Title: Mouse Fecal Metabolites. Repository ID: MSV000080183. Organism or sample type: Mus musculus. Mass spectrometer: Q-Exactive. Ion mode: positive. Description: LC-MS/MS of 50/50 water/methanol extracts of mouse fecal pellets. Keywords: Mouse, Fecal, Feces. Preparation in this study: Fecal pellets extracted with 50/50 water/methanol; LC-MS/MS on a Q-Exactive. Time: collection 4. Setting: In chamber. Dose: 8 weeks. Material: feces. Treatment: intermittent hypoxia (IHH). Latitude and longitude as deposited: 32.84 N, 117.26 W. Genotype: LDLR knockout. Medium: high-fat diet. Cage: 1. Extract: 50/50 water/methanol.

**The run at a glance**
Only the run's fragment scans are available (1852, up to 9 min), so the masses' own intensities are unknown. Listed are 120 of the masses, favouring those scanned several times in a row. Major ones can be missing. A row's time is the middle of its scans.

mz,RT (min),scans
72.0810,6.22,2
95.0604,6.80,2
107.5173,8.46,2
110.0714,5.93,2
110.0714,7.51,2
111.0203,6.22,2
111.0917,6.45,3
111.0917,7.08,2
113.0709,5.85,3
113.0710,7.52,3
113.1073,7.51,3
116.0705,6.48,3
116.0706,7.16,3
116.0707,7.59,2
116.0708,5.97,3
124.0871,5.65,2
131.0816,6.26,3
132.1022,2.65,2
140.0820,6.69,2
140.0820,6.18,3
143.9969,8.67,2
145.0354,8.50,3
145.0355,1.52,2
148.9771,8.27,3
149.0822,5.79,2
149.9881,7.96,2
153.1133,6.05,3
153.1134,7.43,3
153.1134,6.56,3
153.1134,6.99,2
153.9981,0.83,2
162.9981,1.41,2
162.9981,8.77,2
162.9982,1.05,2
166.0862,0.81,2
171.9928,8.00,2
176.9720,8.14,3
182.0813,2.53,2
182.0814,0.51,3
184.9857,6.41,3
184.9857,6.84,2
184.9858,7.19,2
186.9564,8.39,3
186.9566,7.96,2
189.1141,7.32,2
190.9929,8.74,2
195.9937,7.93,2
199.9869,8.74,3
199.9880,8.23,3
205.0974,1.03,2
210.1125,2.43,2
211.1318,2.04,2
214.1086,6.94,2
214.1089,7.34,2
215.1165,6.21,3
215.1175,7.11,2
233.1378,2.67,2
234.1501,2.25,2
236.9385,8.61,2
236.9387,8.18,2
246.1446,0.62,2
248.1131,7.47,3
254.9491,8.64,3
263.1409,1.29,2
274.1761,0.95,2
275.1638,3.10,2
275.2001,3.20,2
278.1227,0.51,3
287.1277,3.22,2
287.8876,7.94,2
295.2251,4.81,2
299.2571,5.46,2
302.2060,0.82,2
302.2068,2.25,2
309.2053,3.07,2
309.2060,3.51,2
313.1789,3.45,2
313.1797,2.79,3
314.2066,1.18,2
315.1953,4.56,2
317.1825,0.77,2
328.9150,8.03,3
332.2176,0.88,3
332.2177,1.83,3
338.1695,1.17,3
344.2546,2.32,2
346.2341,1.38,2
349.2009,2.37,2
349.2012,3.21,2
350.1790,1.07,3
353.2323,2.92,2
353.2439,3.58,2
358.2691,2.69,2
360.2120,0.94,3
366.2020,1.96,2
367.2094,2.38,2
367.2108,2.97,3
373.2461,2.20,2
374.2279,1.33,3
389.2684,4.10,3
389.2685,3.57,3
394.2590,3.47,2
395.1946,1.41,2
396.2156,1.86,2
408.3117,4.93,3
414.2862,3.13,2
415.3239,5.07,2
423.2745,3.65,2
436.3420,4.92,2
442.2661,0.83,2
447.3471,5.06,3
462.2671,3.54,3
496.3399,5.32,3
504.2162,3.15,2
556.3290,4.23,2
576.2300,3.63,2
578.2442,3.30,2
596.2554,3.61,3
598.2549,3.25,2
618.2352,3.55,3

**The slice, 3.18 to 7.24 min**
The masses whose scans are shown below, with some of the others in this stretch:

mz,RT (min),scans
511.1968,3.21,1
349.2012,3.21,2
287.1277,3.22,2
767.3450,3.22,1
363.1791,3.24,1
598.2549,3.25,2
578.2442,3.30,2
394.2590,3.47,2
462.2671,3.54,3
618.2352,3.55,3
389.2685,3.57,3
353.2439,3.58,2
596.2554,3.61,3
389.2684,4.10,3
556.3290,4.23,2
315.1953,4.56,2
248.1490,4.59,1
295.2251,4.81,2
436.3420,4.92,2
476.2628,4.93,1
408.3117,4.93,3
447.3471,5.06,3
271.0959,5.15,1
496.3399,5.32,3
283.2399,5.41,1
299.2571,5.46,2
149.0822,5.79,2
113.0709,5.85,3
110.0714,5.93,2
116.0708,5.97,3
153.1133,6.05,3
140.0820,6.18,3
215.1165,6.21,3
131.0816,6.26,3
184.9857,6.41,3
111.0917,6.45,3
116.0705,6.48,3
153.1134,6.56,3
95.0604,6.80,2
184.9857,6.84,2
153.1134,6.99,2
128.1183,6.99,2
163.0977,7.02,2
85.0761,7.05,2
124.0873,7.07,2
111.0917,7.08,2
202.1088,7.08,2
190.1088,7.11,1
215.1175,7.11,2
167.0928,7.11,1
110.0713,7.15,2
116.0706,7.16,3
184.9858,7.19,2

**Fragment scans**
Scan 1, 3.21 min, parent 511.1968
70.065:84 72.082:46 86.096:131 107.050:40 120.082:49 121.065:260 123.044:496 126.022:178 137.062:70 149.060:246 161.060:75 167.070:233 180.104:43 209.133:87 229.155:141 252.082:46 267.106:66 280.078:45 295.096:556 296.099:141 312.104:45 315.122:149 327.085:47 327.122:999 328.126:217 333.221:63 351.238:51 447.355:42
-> Low-mass fragments fit 86.096 C5H12N+, 70.065 C4H8N+.

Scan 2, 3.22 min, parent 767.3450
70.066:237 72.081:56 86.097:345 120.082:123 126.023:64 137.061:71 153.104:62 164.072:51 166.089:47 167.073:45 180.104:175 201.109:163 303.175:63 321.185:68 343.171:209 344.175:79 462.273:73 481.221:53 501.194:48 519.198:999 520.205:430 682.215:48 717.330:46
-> Low-mass fragments fit 120.082 C8H10N+, 86.097 C5H12N+, 72.081 C4H10N+, 70.066 C4H8N+. Possible markers: 86.097 (leucine or isoleucine immonium), 70.066 (proline immonium).

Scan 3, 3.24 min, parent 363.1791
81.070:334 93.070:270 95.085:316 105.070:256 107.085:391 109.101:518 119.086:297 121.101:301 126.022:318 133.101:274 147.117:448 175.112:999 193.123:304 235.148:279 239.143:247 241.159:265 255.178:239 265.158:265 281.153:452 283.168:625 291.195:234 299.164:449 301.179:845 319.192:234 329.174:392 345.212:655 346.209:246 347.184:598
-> Likely formula C20H26O6 ([M+H]+, ion C20H27O6+). (p = 0.95).
Annotated peaks:
319.192: C19H27O4+ (CO2 lost)
301.179: C19H25O3+ (CH2O3 lost)
299.164: C19H23O3+ (CH2O2 + H2O lost)
291.195: C18H27O3+ (C2O3 lost)
283.168: C19H23O2+ (CH4O4 lost)
281.153: C19H21O2+
265.158: C19H21O+
241.159: C17H21O+
239.143: C17H19O+
235.148: C18H19+
193.123: C12H17O2+
175.112: C12H15O+
147.117: C11H15+
133.101: C10H13+
121.101: C9H13+
119.086: C9H11+
109.101: C8H13+
107.085: C8H11+
105.070: C8H9+
95.085: C7H11+
93.070: C7H9+
81.070: C6H9+
Possible structures for C20H26O6 [M+H]+ (probability):
Enmein, C=C1C(=O)C23CC1CCC2C12COC(O)C1C(C)(C)C(O)CC2OC3=O, p=7%
Nodosin, C=C1C(=O)C23CC1CC(O)C2C12COC(O)C1C(C)(C)CCC2OC3=O, p=5%
other, p=88%

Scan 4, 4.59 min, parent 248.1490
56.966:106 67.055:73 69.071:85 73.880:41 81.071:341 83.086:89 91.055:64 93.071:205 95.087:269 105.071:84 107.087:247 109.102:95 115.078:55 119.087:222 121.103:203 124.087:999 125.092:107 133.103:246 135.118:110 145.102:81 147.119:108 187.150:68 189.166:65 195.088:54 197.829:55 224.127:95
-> Ion formula probably C11H22NO5+. This spectrum alone may not be enough to confirm it.

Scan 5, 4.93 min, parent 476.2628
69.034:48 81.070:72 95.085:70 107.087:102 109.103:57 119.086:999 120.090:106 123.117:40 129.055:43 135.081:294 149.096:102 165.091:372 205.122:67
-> Ion C25H35N5NaO3+; neutral C25H35N5O3, RDBE 11; structure open.
Annotated peaks:
205.122: C13H17O2+
165.091: C10H13O2+
149.096: C10H13O+
135.081: C9H11O+
129.055: C6H9O3+
123.117: C9H15+
119.086: C9H11+
107.087: C8H11+
95.085: C7H11+
81.070: C6H9+
69.034: C4H5O+

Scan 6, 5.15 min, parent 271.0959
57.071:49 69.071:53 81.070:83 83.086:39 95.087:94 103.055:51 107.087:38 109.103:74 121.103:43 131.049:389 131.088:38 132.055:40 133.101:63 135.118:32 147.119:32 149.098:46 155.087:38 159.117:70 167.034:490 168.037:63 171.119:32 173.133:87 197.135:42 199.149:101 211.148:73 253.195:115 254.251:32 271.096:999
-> Likely formula C16H14O4 ([M+H]+, ion C16H15O4+). (p = 0.97).
Annotated peaks:
271.096: precursor
167.034: C8H7O4+
131.049: C9H7O+
107.087: C8H11+
103.055: C8H7+
81.070: C6H9+
69.071: C5H9+
57.071: C4H9+

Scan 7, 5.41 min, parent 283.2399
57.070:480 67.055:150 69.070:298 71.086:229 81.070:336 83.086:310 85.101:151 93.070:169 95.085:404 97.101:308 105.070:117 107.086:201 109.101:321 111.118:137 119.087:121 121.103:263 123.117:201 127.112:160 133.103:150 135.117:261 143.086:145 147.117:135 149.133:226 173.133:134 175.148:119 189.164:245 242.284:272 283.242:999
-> Ion formula C21H31+; adduct and structure open. Another ion of the same compound would help confirm this. (p = 0.92).
Annotated peaks:
283.242: precursor
189.164: C14H21+ (C7H10 lost)
175.148: C13H19+
173.133: C13H17+
149.133: C11H17+
147.117: C11H15+
143.086: C11H11+
135.117: C10H15+
123.117: C9H15+
109.101: C8H13+
107.086: C8H11+
105.070: C8H9+
97.101: C7H13+
95.085: C7H11+
93.070: C7H9+
85.101: C6H13+
83.086: C6H11+
81.070: C6H9+
71.086: C5H11+
69.070: C5H9+
67.055: C5H7+
57.070: C4H9+

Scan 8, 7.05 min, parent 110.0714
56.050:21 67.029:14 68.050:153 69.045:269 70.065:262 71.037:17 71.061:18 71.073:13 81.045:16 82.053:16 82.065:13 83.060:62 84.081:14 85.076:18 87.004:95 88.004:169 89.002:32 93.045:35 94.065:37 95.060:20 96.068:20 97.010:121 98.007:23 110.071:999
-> Ion formula C5H8N3+; adduct and structure open. (p = 1.00).
Annotated peaks:
110.071: precursor
93.045: C5H5N2+ (NH3 lost)
83.060: C4H7N2+ (HCN lost)
81.045: C4H5N2+ (CH3N lost)
71.061: C3H7N2+ (C2HN lost)
70.065: C4H8N+ (CN2 lost)
69.045: C3H5N2+ (C2H3N lost)
68.050: C4H6N+ (CH2N2 lost)
67.029: C3H3N2+ (C2H5N lost)
56.050: C3H6N+ (C2H2N2 lost)

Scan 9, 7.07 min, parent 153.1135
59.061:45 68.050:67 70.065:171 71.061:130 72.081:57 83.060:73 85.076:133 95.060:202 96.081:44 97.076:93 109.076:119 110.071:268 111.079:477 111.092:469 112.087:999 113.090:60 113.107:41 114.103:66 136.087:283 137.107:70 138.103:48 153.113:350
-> Ion formula C7H13N4+; adduct and structure open. (p = 1.00).
Annotated peaks:
153.113: precursor
136.087: C7H10N3+ (NH3 lost)
114.103: C5H12N3+ (C2HN lost)
113.107: C6H13N2+ (CN2 lost)
112.087: C5H10N3+ (C2H3N lost)
111.092: C6H11N2+ (CH2N2 lost)
110.071: C5H8N3+ (C2H5N lost)
109.076: C6H9N2+ (CH4N2 lost)
97.076: C5H9N2+ (C2H4N2 lost)
96.081: C6H10N+ (CH3N3 lost)
95.060: C5H7N2+ (C2H6N2 lost)
85.076: C4H9N2+ (C3H4N2 lost)
83.060: C4H7N2+ (C3H6N2 lost)
72.081: C4H10N+ (C3H3N3 lost)
71.061: C3H7N2+ (C4H6N2 lost)
70.065: C4H8N+ (C3H5N3 lost)
68.050: C4H6N+ (C3H7N3 lost)
59.061: C2H7N2+ (C5H6N2 lost)

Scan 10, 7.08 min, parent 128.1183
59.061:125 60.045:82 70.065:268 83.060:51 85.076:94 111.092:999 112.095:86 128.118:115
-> Ion formula C6H14N3+; adduct and structure open. (p = 1.00).
Annotated peaks:
128.118: precursor
111.092: C6H11N2+ (NH3 lost)
85.076: C4H9N2+ (C2H5N lost)
83.060: C4H7N2+ (C2H7N lost)
70.065: C4H8N+ (C2H6N2 lost)
59.061: C2H7N2+ (C4H7N lost)
Possible structures for C6H13N3 [M+H]+ (probability):
2-(2-methyl-4,5-dihydroimidazol-1-yl)ethanamine, CC1=NCCN1CCN, p=10%
other, p=90%

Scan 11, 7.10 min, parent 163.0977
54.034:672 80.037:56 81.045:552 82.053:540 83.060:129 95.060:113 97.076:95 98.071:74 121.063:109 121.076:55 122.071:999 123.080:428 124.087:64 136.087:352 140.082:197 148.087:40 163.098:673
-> Ion formula C8H11N4+; adduct and structure open. (p = 1.00).
Annotated peaks:
163.098: precursor
136.087: C7H10N3+ (HCN lost)
124.087: C6H10N3+ (C2HN lost)
123.080: C6H9N3+•
122.071: C6H8N3+ (C2H3N lost)
121.076: C7H9N2+ (CH2N2 lost)
121.063: C6H7N3+•
98.071: C4H8N3+ (C4H3N lost)
97.076: C5H9N2+ (C3H2N2 lost)
95.060: C5H7N2+ (C3H4N2 lost)
83.060: C4H7N2+ (C4H4N2 lost)
81.045: C4H5N2+ (C4H6N2 lost)
54.034: C3H4N+

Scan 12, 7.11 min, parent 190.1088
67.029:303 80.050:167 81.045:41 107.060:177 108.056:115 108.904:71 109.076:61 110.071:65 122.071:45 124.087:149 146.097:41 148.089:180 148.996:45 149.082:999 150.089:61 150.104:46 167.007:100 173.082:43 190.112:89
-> Ion formula C9H12N5+; adduct and structure open. (p = 0.99).
Annotated peaks:
173.082: C9H9N4+ (NH3 lost)
149.082: C7H9N4+ (C2H3N lost)
124.087: C6H10N3+ (C3H2N2 lost)
122.071: C6H8N3+ (C3H4N2 lost)
110.071: C5H8N3+ (C4H4N2 lost)
109.076: C6H9N2+ (C3H3N3 lost)
108.056: C5H6N3+ (C4H6N2 lost)
107.060: C6H7N2+ (C3H5N3 lost)
81.045: C4H5N2+
80.050: C5H6N+
67.029: C3H3N2+

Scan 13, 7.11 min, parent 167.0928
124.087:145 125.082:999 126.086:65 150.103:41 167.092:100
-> Likely formula C7H10N4O ([M+H]+, ion C7H11N4O+). (p = 0.95). Likely class: Organonitrogen compounds.
Annotated peaks:
167.092: precursor
125.082: C5H9N4+ (C2H2O lost)
124.087: C6H10N3+ (HNCO lost)
Possible structures for C7H10N4O [M+H]+ (probability):
CC(=O)Nc1nc(C)nc(C)n1 (in silico), p=6%
CC(=O)Nc1nnc(C)c(C)n1 (in silico), p=5%
N-[6-(methylamino)pyrimidin-4-yl]acetamide, CNc1cc(NC(C)=O)ncn1, p=4%
other, p=85%

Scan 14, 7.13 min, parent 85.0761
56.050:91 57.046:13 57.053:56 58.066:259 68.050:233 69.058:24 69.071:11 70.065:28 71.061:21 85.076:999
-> Ion formula C4H9N2+; adduct and structure open. (p = 0.92).
Annotated peaks:
85.076: precursor
71.061: C3H7N2+ (CH2 lost)
68.050: C4H6N+ (NH3 lost)
58.066: C3H8N+ (HCN lost)
57.046: C2H5N2+ (C2H4 lost)
56.050: C3H6N+ (CH3N lost)

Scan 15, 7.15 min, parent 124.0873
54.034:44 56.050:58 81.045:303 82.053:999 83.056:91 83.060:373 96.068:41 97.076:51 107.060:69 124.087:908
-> Ion formula C6H10N3+; adduct and structure open. (p = 1.00).
Annotated peaks:
124.087: precursor
107.060: C6H7N2+ (NH3 lost)
97.076: C5H9N2+ (HCN lost)
83.060: C4H7N2+ (C2H3N lost)
81.045: C4H5N2+ (C2H5N lost)
56.050: C3H6N+ (C3H4N2 lost)
54.034: C3H4N+ (C3H6N2 lost)

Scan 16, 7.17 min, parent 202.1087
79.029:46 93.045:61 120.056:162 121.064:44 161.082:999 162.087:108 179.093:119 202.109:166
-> Ion formula C10H12N5+; adduct and structure open. (p = 0.99).
Annotated peaks:
202.109: precursor
161.082: C8H9N4+ (C2H3N lost)
120.056: C6H6N3+ (C4H6N2 lost)
93.045: C5H5N2+
79.029: C4H3N2+

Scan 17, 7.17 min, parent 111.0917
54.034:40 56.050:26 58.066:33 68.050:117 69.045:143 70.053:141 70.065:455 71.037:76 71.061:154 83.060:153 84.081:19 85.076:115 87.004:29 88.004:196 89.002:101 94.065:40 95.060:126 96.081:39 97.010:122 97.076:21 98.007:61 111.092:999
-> Ion formula C6H11N2+; adduct and structure open. (p = 1.00).
Annotated peaks:
111.092: precursor
97.076: C5H9N2+ (CH2 lost)
95.060: C5H7N2+ (CH4 lost)
94.065: C6H8N+ (NH3 lost)
85.076: C4H9N2+ (C2H2 lost)
84.081: C5H10N+ (HCN lost)
83.060: C4H7N2+ (C2H4 lost)
71.061: C3H7N2+ (C3H4 lost)
70.065: C4H8N+ (C2H3N lost)
69.045: C3H5N2+ (C3H6 lost)
68.050: C4H6N+ (C2H5N lost)
58.066: C3H8N+ (C3H3N lost)
56.050: C3H6N+ (C3H5N lost)
54.034: C3H4N+ (C3H7N lost)

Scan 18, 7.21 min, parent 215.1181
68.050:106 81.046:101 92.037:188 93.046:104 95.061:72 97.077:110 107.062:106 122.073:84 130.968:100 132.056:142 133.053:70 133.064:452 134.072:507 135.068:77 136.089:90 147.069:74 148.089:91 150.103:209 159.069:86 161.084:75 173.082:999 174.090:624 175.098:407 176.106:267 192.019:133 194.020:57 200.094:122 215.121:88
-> Formula only (level 4): ion C13H15N2O+; adduct uncertain.
Annotated peaks:
200.094: C12H12N2O+•
176.106: C11H14NO+ (C2HN lost)
175.098: C11H13NO+•
174.090: C11H12NO+ (C2H3N lost)
173.082: C11H11NO+•
134.072: C9H10O+•
133.064: C9H9O+ (C4H6N2 lost)
107.062: C6H7N2+
97.077: C5H9N2+
95.061: C5H7N2+
93.046: C5H5N2+
92.037: C5H4N2+•
81.046: C4H5N2+
68.050: C4H6N+

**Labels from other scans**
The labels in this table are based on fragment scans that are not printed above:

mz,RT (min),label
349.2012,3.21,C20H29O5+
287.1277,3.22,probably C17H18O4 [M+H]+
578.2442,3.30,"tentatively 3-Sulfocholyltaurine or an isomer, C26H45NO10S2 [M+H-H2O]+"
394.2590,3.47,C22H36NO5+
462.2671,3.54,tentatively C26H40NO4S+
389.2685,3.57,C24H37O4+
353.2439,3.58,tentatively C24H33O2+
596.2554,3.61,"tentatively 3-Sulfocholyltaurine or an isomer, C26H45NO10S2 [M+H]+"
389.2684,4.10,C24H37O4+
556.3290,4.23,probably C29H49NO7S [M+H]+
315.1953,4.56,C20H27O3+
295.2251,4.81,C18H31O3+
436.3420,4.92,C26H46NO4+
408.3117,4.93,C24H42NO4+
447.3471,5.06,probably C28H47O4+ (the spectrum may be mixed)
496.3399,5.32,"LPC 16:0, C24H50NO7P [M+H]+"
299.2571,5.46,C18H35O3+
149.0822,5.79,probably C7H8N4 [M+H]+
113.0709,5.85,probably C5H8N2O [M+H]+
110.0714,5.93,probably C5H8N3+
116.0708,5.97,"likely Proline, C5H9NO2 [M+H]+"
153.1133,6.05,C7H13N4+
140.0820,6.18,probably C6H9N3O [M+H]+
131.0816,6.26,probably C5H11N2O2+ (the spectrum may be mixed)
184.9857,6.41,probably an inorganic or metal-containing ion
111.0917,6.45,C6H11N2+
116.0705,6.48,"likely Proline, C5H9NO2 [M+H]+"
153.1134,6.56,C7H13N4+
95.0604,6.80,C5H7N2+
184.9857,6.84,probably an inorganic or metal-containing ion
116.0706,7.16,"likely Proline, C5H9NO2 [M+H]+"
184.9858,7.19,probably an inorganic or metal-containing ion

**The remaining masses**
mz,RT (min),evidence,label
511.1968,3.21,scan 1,not assigned
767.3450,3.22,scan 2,not assigned
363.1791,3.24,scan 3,probably C20H26O6 [M+H]+
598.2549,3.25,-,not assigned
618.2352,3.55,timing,probably [M+Na]+ of the molecule that gives 596.2554 (tentatively 3-Sulfocholyltaurine or an isomer)
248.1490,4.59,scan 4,tentatively C11H22NO5+
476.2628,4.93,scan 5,C25H35N5NaO3+
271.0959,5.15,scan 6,probably C16H14O4 [M+H]+
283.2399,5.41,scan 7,probably C21H31+
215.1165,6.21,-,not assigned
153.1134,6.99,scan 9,C7H13N4+
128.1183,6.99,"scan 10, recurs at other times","C6H14N3+ (perhaps background, or a peak's tail)"
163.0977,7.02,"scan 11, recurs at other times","C8H11N4+ (perhaps background, or a peak's tail)"
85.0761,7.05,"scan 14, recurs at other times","C4H9N2+ (perhaps background, or a peak's tail)"
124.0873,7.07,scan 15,C6H10N3+
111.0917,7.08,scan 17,C6H11N2+
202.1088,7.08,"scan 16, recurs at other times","C10H12N5+ (perhaps background, or a peak's tail)"
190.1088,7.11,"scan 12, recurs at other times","C9H12N5+ (perhaps background, or a peak's tail)"
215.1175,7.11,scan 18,C13H15N2O+
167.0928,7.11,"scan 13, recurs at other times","probably C7H10N4O [M+H]+ (perhaps background, or a peak's tail)"
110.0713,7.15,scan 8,C5H8N3+

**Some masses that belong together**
- At 3.61 min, 2 masses probably come from one molecule, tentatively 3-Sulfocholyltaurine or an isomer (C26H45NO10S2): 596.2554 [M+H]+ and 618.2352 [M+Na]+.